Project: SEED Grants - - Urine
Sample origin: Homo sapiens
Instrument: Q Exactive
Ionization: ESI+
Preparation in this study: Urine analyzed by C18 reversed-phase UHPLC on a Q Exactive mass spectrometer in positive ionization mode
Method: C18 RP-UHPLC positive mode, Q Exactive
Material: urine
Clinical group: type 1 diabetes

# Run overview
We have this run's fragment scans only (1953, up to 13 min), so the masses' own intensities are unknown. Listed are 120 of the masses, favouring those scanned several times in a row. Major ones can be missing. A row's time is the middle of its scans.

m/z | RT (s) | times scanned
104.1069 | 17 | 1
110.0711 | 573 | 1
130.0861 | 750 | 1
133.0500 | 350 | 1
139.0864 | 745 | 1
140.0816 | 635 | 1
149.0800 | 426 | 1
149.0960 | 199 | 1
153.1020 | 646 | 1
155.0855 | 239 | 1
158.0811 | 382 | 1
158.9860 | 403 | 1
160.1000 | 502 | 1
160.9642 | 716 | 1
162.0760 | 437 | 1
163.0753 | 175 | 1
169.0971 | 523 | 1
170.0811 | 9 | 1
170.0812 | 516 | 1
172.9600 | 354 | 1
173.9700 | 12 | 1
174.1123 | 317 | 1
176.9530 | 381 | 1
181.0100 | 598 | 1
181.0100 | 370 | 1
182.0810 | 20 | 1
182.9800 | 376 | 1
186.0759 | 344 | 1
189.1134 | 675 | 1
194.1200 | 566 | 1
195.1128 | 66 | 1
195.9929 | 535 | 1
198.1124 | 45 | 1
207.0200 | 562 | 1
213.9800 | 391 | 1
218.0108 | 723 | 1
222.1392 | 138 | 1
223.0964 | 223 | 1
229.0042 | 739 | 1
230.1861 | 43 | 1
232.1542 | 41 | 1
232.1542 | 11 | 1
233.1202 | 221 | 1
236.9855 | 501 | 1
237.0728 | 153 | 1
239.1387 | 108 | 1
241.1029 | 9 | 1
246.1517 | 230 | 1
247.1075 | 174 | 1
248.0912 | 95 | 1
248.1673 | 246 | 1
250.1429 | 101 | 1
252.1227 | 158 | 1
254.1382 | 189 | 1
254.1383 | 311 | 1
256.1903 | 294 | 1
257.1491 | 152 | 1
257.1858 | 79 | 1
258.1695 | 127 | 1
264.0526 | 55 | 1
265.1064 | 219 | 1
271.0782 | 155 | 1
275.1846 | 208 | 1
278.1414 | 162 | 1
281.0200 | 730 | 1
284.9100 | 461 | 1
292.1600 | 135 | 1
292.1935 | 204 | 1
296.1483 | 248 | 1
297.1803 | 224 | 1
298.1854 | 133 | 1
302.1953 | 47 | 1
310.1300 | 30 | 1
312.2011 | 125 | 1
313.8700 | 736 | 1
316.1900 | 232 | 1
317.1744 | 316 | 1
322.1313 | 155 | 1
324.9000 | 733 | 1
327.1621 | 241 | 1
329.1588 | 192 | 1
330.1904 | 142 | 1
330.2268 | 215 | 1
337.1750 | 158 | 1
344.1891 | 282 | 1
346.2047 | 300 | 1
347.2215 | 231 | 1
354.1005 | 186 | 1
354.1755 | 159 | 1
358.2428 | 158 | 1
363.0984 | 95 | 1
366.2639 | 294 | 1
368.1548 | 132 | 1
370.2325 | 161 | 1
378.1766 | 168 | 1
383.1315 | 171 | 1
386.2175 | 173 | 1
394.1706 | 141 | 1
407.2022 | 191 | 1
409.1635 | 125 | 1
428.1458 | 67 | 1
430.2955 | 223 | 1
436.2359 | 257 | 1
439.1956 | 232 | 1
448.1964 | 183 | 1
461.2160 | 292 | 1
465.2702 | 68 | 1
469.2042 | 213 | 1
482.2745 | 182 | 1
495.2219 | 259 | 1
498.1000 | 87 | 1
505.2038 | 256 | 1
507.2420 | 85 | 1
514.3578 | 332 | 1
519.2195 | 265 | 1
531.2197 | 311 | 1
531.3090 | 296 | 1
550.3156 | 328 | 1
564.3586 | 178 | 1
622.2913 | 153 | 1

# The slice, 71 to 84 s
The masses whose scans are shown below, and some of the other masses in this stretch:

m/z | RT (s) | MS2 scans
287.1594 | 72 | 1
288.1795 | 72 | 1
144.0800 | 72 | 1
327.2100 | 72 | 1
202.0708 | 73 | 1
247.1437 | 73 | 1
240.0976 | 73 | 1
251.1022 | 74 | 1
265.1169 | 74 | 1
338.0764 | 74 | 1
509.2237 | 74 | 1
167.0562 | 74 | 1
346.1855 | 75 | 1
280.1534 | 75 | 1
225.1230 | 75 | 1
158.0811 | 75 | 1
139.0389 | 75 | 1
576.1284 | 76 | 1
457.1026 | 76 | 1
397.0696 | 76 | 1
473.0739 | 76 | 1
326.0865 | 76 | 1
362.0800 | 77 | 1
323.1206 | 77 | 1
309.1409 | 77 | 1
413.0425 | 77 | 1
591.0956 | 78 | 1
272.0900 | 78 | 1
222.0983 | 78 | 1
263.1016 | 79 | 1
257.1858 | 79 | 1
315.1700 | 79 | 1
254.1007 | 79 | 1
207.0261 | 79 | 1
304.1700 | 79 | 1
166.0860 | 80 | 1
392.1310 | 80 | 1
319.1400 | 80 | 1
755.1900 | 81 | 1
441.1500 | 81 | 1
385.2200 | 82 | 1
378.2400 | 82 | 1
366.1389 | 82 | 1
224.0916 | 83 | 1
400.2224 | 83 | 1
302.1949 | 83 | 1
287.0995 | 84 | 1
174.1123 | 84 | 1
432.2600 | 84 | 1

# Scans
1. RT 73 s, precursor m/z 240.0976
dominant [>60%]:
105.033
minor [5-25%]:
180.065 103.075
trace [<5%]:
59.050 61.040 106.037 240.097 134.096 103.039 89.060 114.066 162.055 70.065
Composition C10H14N3O4+; not identified further. This scan alone may not settle the call.
Fragment ions: 240.097 = C10H14N3O4+ precursor | 180.065 = C9H10NO3+ | 105.033 = C7H5O+ | 103.075 = C5H11O2+

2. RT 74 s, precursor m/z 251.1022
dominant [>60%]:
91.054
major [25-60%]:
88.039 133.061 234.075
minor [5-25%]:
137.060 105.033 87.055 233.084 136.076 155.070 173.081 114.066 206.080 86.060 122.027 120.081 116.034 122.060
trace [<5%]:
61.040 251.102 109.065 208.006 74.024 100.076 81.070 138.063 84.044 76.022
Likely formula C12H14N2O4 ([M+H]+, ion C12H15N2O4+). Likely class: Carboxylic acids and derivatives.
Fragment ions: 251.102 = C12H15N2O4+ precursor | 234.075 = C12H12NO4+ | 206.080 = C11H12NO3+ | 173.081 = C8H13O4+ | 155.070 = C8H11O3+ | 137.060 = C8H9O2+ | 136.076 = C8H10NO+ | 133.061 = C4H9N2O3+ | 122.060 = C7H8NO+ | 120.081 = C8H10N+ | 116.034 = C4H6NO3+ | 109.065 = C7H9O+ | 105.033 = C7H5O+ | 91.054 = C7H7+ | 88.039 = C3H6NO2+ | 87.055 = C3H7N2O+ | 86.060 = C4H8NO+
Structure candidates for C12H14N2O4 [M+H]+, most likely first: 4-amino-4-oxo-2-[(2-phenylacetyl)amino]butanoic acid, NC(=O)CC(NC(=O)Cc1ccccc1)C(=O)O (0.47) | 2-amino-4-oxo-4-[(2-phenylacetyl)amino]butanoic acid, NC(CC(=O)NC(=O)Cc1ccccc1)C(=O)O (0.04) | something else (0.49)

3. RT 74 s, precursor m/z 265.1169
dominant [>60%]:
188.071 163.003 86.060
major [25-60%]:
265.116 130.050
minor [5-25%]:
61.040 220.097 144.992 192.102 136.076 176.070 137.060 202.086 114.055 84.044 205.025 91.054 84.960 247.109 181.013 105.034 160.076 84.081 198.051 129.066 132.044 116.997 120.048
Tentative composition C13H17N2O4+. This ion alone may not settle the call.
Fragment ions: 265.116 = C13H17N2O4+ precursor | 247.109 = C13H15N2O3+ | 220.097 = C12H14NO3+ | 202.086 = C12H12NO2+ | 192.102 = C11H14NO2+ | 188.071 = C11H10NO2+ | 176.070 = C10H10NO2+ | 160.076 = C10H10NO+ | 137.060 = C8H9O2+ | 136.076 = C8H10NO+ | 132.044 = C8H6NO+ | 130.050 = C5H8NO3+ | 129.066 = C5H9N2O2+ | 114.055 = C5H8NO2+ | 105.034 = C7H5O+ | 91.054 = C7H7+ | 86.060 = C4H8NO+ | 84.081 = C5H10N+ | 84.044 = C4H6NO+

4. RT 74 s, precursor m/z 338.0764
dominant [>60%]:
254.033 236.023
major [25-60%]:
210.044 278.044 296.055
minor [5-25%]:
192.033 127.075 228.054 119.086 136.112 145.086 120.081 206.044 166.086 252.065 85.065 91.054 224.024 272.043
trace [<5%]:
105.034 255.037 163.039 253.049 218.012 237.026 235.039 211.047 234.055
Small ions: 145.086 C7H13O3+, 136.112 C9H14N+, 127.075 C7H11O2+, 120.081 C8H10N+, 119.086 C9H11+, 91.054 C7H7+, 85.065 C5H9O+. Formula: undetermined. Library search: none.

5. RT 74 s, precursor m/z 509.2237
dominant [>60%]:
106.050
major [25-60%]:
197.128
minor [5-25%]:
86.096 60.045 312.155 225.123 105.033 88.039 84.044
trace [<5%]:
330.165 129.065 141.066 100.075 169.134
Small ions: 106.050 C3H8NO3+, 88.039 C3H6NO2+, 86.096 C5H12N+, 84.044 C4H6NO+, 60.045 C2H6NO+. Formula candidates: C23H33N4O9+ 0.17. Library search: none.

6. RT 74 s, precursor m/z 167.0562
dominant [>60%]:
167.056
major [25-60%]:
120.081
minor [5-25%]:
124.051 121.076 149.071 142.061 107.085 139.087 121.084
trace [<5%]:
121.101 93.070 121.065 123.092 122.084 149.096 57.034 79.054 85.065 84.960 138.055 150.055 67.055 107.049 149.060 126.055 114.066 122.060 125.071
Likely formula C6H6N4O2 ([M+H]+, ion C6H7N4O2+).

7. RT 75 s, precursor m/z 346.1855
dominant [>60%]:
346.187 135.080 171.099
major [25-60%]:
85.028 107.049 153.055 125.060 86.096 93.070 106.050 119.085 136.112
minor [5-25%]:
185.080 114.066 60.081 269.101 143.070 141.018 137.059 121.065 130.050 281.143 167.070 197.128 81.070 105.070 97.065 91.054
Tentative composition C16H28NO7+.
Fragment ions: 346.187 = C16H28NO7+ precursor | 269.101 = C13H17O6+ | 185.080 = C9H13O4+ | 167.070 = C9H11O3+ | 153.055 = C8H9O3+ | 143.070 = C7H11O3+ | 141.018 = C6H5O4+ | 137.059 = C8H9O2+ | 136.112 = C9H14N+ | 135.080 = C9H11O+ | 130.050 = C5H8NO3+ | 125.060 = C7H9O2+ | 121.065 = C8H9O+ | 119.085 = C9H11+ | 107.049 = C7H7O+ | 106.050 = C3H8NO3+ | 105.070 = C8H9+ | 97.065 = C6H9O+ | 93.070 = C7H9+ | 91.054 = C7H7+ | 86.096 = C5H12N+ | 85.028 = C4H5O2+ | 81.070 = C6H9+ | 60.081 = C3H10N+

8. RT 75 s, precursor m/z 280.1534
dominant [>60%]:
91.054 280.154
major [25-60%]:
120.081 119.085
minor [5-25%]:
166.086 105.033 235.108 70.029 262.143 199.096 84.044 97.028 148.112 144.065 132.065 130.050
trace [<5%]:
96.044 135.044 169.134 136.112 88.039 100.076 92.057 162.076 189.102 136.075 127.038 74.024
Composition C15H22NO4+; not identified further.
Fragment ions: 280.154 = C15H22NO4+ precursor | 262.143 = C15H20NO3+ | 199.096 = C10H15O4+ | 166.086 = C9H12NO2+ | 148.112 = C10H14N+ | 144.065 = C6H10NO3+ | 136.112 = C9H14N+ | 135.044 = C8H7O2+ | 132.065 = C5H10NO3+ | 130.050 = C5H8NO3+ | 120.081 = C8H10N+ | 119.085 = C9H11+ | 105.033 = C7H5O+ | 97.028 = C5H5O2+ | 96.044 = C5H6NO+ | 91.054 = C7H7+ | 84.044 = C4H6NO+ | 70.029 = C3H4NO+

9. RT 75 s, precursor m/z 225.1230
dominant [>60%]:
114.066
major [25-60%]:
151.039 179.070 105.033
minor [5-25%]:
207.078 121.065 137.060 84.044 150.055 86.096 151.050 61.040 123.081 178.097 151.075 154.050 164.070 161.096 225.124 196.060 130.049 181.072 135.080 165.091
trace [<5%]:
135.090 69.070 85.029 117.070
Tentative composition C11H17N2O3+.
Fragment ions: 225.124 = C11H17N2O3+ precursor | 179.070 = C10H11O3+ | 165.091 = C10H13O2+ | 164.070 = C9H10NO2+ | 154.050 = C7H8NO3+ | 151.075 = C9H11O2+ | 151.050 = C7H7N2O2+ | 151.039 = C8H7O3+ | 150.055 = C8H8NO2+ | 137.060 = C8H9O2+ | 135.080 = C9H11O+ | 130.049 = C5H8NO3+ | 123.081 = C8H11O+ | 121.065 = C8H9O+ | 117.070 = C9H9+ | 105.033 = C7H5O+ | 86.096 = C5H12N+ | 85.029 = C4H5O2+ | 84.044 = C4H6NO+ | 69.070 = C5H9+
Structure candidates for C11H16N2O3 [M+H]+, most likely first: Butalbital, C=CCC1(CC(C)C)C(=O)NC(=O)NC1=O (0.22) | Vinbarbital, CCC=C(C)C1(CC)C(=O)NC(=O)NC1=O (0.18) | Talbutal, C=CCC1(C(C)CC)C(=O)NC(=O)NC1=O (0.04) | 5-Allyl-5-butylbarbituric acid, C=CCC1(CCCC)C(=O)NC(=O)NC1=O (0.04) | something else (0.52)

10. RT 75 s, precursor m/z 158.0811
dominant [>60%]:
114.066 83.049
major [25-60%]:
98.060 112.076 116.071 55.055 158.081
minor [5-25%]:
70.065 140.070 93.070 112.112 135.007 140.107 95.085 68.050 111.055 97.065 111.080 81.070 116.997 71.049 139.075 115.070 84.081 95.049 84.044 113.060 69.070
Likely formula C7H11NO3 ([M+H]+, ion C7H12NO3+).
Fragment ions: 158.081 = C7H12NO3+ precursor | 140.070 = C7H10NO2+ | 113.060 = C6H9O2+ | 112.076 = C6H10NO+ | 98.060 = C5H8NO+ | 97.065 = C6H9O+ | 95.049 = C6H7O+ | 84.081 = C5H10N+ | 84.044 = C4H6NO+ | 83.049 = C5H7O+ | 81.070 = C6H9+ | 71.049 = C4H7O+ | 70.065 = C4H8N+ | 69.070 = C5H9+ | 68.050 = C4H6N+ | 55.055 = C4H7+

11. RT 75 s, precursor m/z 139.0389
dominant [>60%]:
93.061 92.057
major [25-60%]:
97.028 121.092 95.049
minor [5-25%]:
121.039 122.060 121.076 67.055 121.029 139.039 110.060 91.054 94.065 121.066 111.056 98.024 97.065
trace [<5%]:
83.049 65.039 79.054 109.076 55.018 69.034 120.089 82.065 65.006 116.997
Composition C7H7O3+; not identified further. Much of the strong signal is not assigned to this ion.

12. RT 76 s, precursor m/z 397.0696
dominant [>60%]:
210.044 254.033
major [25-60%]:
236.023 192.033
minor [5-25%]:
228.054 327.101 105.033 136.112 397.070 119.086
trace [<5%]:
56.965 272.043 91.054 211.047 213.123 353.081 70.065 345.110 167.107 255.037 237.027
Formula candidates: C16H17N2O8S+ 0.77. If right, neutral C16H16N2O8S, [M+H]+. Under C16H17N2O8S+: peaks explained: 254.033 C7H12NO7S+, 236.023 C7H10NO6S+, 210.044 C6H12NO5S+, 192.033 C6H10NO4S+, 119.086 C9H11+, 105.033 C7H5O+. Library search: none.

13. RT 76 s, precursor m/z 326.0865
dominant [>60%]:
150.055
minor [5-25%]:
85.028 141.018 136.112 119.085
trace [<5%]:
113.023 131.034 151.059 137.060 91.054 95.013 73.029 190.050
Composition C14H16NO8+; not identified further. Likely class: Organooxygen compounds.
Fragment ions: 150.055 = C8H8NO2+ | 141.018 = C6H5O4+ | 119.085 = C9H11+ | 113.023 = C5H5O3+ | 85.028 = C4H5O2+

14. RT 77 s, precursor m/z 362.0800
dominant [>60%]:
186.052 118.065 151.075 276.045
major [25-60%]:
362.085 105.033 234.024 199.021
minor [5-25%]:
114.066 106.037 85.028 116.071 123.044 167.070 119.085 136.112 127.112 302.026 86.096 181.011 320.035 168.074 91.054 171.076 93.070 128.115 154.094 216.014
Formula candidates: C16H16N3O5S+ 0.83. If right, neutral C16H15N3O5S, [M+H]+. Under C16H16N3O5S+: fragments: 199.021 C12H7OS+, 171.076 C7H11N2O3+, 167.070 C9H11O3+, 151.075 C9H11O2+, 123.044 C7H7O2+, 119.085 C9H11+, 118.065 C8H8N+, 116.071 C5H10NO2+, 114.066 C4H8N3O+, 105.033 C7H5O+, 93.070 C7H9+, 91.054 C7H7+, 85.028 C4H5O2+. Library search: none.

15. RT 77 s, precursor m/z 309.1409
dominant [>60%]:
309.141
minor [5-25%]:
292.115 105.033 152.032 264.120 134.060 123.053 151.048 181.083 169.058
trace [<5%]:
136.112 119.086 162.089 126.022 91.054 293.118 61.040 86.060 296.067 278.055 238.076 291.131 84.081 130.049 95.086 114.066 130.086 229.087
Likely formula C13H22N2O5 ([M+Na]+, ion C13H22N2NaO5+). Likely class: Carboxylic acids and derivatives.
Fragment ions: 309.141 = C13H22N2NaO5+ precursor | 292.115 = C13H19NNaO5+ | 291.131 = C13H20N2NaO4+ | 264.120 = C12H19NNaO4+ | 181.083 = C8H14NaO3+ | 169.058 = C5H10N2NaO3+ | 162.089 = C8H13NNaO+ | 152.032 = C5H7NNaO3+ | 151.048 = C5H8N2NaO2+ | 136.112 = C9H14N+ | 134.060 = C8H8NO+ | 123.053 = C4H8N2NaO+ | 119.086 = C9H11+ | 105.033 = C7H5O+ | 91.054 = C7H7+ | 86.060 = C4H8NO+

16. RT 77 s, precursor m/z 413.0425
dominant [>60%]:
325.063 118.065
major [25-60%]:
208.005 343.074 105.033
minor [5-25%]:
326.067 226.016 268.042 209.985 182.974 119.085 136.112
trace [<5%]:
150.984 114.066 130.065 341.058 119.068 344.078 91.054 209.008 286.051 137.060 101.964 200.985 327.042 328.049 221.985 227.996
Reads as iron adduct ion (FeC18H17N2O6+).

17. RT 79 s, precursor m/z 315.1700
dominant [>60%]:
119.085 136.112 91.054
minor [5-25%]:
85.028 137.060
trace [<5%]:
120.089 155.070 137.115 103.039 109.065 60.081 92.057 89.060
Likely formula C18H22N2O3 ([M+H]+, ion C18H23N2O3+).
Fragment ions: 155.070 = C8H11O3+ | 137.060 = C8H9O2+ | 136.112 = C9H14N+ | 119.085 = C9H11+ | 91.054 = C7H7+ | 85.028 = C4H5O2+

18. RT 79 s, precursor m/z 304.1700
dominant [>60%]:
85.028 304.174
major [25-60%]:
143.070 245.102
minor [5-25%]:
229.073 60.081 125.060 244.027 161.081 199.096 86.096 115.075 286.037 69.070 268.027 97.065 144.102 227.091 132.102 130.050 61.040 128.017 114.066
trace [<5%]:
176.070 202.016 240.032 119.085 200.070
Small ions: 144.102 C7H14NO2+, 143.070 C7H11O3+, 130.050 C5H8NO3+, 125.060 C7H9O2+, 114.066 C4H8N3O+, 97.065 C6H9O+, 86.096 C5H12N+, 85.028 C4H5O2+, 69.070 C5H9+, 60.081 C3H10N+. Formula: undetermined. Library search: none.

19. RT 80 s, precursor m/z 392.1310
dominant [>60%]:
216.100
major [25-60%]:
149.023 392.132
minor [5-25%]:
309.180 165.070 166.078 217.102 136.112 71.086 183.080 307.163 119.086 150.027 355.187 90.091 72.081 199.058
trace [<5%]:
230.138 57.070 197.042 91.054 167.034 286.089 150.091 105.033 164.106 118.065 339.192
Mass differences fit C6H8O6 to 216.100. Small ions: 136.112 C9H14N+, 119.086 C9H11+, 90.091 C4H12NO+, 72.081 C4H10N+, 71.086 C5H11+. Formula: undetermined. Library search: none.

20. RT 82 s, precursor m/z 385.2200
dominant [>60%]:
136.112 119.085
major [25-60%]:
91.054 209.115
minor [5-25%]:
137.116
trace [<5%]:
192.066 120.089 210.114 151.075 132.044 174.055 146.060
Small ions: 136.112 C9H14N+, 119.085 C9H11+, 91.054 C7H7+. Formula: undetermined. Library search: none.

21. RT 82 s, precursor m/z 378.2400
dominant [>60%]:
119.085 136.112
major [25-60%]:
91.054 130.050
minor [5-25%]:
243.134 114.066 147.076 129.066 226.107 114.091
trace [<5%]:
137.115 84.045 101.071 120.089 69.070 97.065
Small ions: 147.076 C5H11N2O3+, 136.112 C9H14N+, 130.050 C5H8NO3+, 129.066 C5H9N2O2+, 119.085 C9H11+, 114.091 C6H12NO+, 114.066 C4H8N3O+, 91.054 C7H7+. Formula: undetermined. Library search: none.

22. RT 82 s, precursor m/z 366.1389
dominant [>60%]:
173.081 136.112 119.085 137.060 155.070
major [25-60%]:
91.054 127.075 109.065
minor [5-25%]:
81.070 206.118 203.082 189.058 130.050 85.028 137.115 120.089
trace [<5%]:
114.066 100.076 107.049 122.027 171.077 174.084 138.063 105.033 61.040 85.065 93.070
Tentative composition C14H24NO10+.
Fragment ions: 206.118 = C12H16NO2+ | 173.081 = C8H13O4+ | 155.070 = C8H11O3+ | 137.060 = C8H9O2+ | 127.075 = C7H11O2+ | 119.085 = C9H11+ | 109.065 = C7H9O+ | 91.054 = C7H7+ | 85.028 = C4H5O2+ | 81.070 = C6H9+

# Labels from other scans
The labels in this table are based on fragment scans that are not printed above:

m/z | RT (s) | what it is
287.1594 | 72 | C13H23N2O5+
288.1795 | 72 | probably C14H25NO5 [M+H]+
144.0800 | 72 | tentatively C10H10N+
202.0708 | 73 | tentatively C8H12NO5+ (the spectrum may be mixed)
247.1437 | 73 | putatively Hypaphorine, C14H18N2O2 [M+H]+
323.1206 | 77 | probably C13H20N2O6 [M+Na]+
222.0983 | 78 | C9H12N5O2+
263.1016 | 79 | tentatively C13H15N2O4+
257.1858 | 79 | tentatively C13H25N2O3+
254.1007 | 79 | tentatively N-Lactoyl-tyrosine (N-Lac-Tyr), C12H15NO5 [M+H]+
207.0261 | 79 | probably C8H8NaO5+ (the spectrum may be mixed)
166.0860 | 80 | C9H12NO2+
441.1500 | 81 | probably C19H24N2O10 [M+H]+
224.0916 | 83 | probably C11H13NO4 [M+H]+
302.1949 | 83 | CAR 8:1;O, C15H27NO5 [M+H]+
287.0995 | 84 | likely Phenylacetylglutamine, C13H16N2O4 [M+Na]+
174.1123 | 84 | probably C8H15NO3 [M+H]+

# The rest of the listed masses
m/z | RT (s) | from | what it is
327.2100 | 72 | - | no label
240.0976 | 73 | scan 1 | probably C10H14N3O4+
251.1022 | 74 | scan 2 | probably C12H14N2O4 [M+H]+
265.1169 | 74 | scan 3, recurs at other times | tentatively C13H17N2O4+ (perhaps background, or a peak's tail)
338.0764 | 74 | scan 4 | no label
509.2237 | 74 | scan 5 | no label
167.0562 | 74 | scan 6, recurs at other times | probably C6H6N4O2 [M+H]+ (perhaps background, or a peak's tail)
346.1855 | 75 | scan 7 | tentatively C16H28NO7+
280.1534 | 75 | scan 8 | C15H22NO4+
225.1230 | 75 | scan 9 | tentatively C11H17N2O3+
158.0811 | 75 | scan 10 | probably C7H11NO3 [M+H]+
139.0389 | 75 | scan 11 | probably C7H7O3+ (the spectrum may be mixed)
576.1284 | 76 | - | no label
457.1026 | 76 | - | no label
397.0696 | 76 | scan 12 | no label
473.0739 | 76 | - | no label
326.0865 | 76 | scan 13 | C14H16NO8+
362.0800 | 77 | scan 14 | no label
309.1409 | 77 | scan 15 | probably C13H22N2O5 [M+Na]+
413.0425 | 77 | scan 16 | probably an iron adduct ion
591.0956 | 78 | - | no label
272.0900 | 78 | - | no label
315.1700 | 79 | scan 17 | probably C18H22N2O3 [M+H]+
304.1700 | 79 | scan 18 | no label
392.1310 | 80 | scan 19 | no label
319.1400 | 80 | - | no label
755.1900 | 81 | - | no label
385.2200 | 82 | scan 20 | no label
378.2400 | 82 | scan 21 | no label
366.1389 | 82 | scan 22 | tentatively C14H24NO10+
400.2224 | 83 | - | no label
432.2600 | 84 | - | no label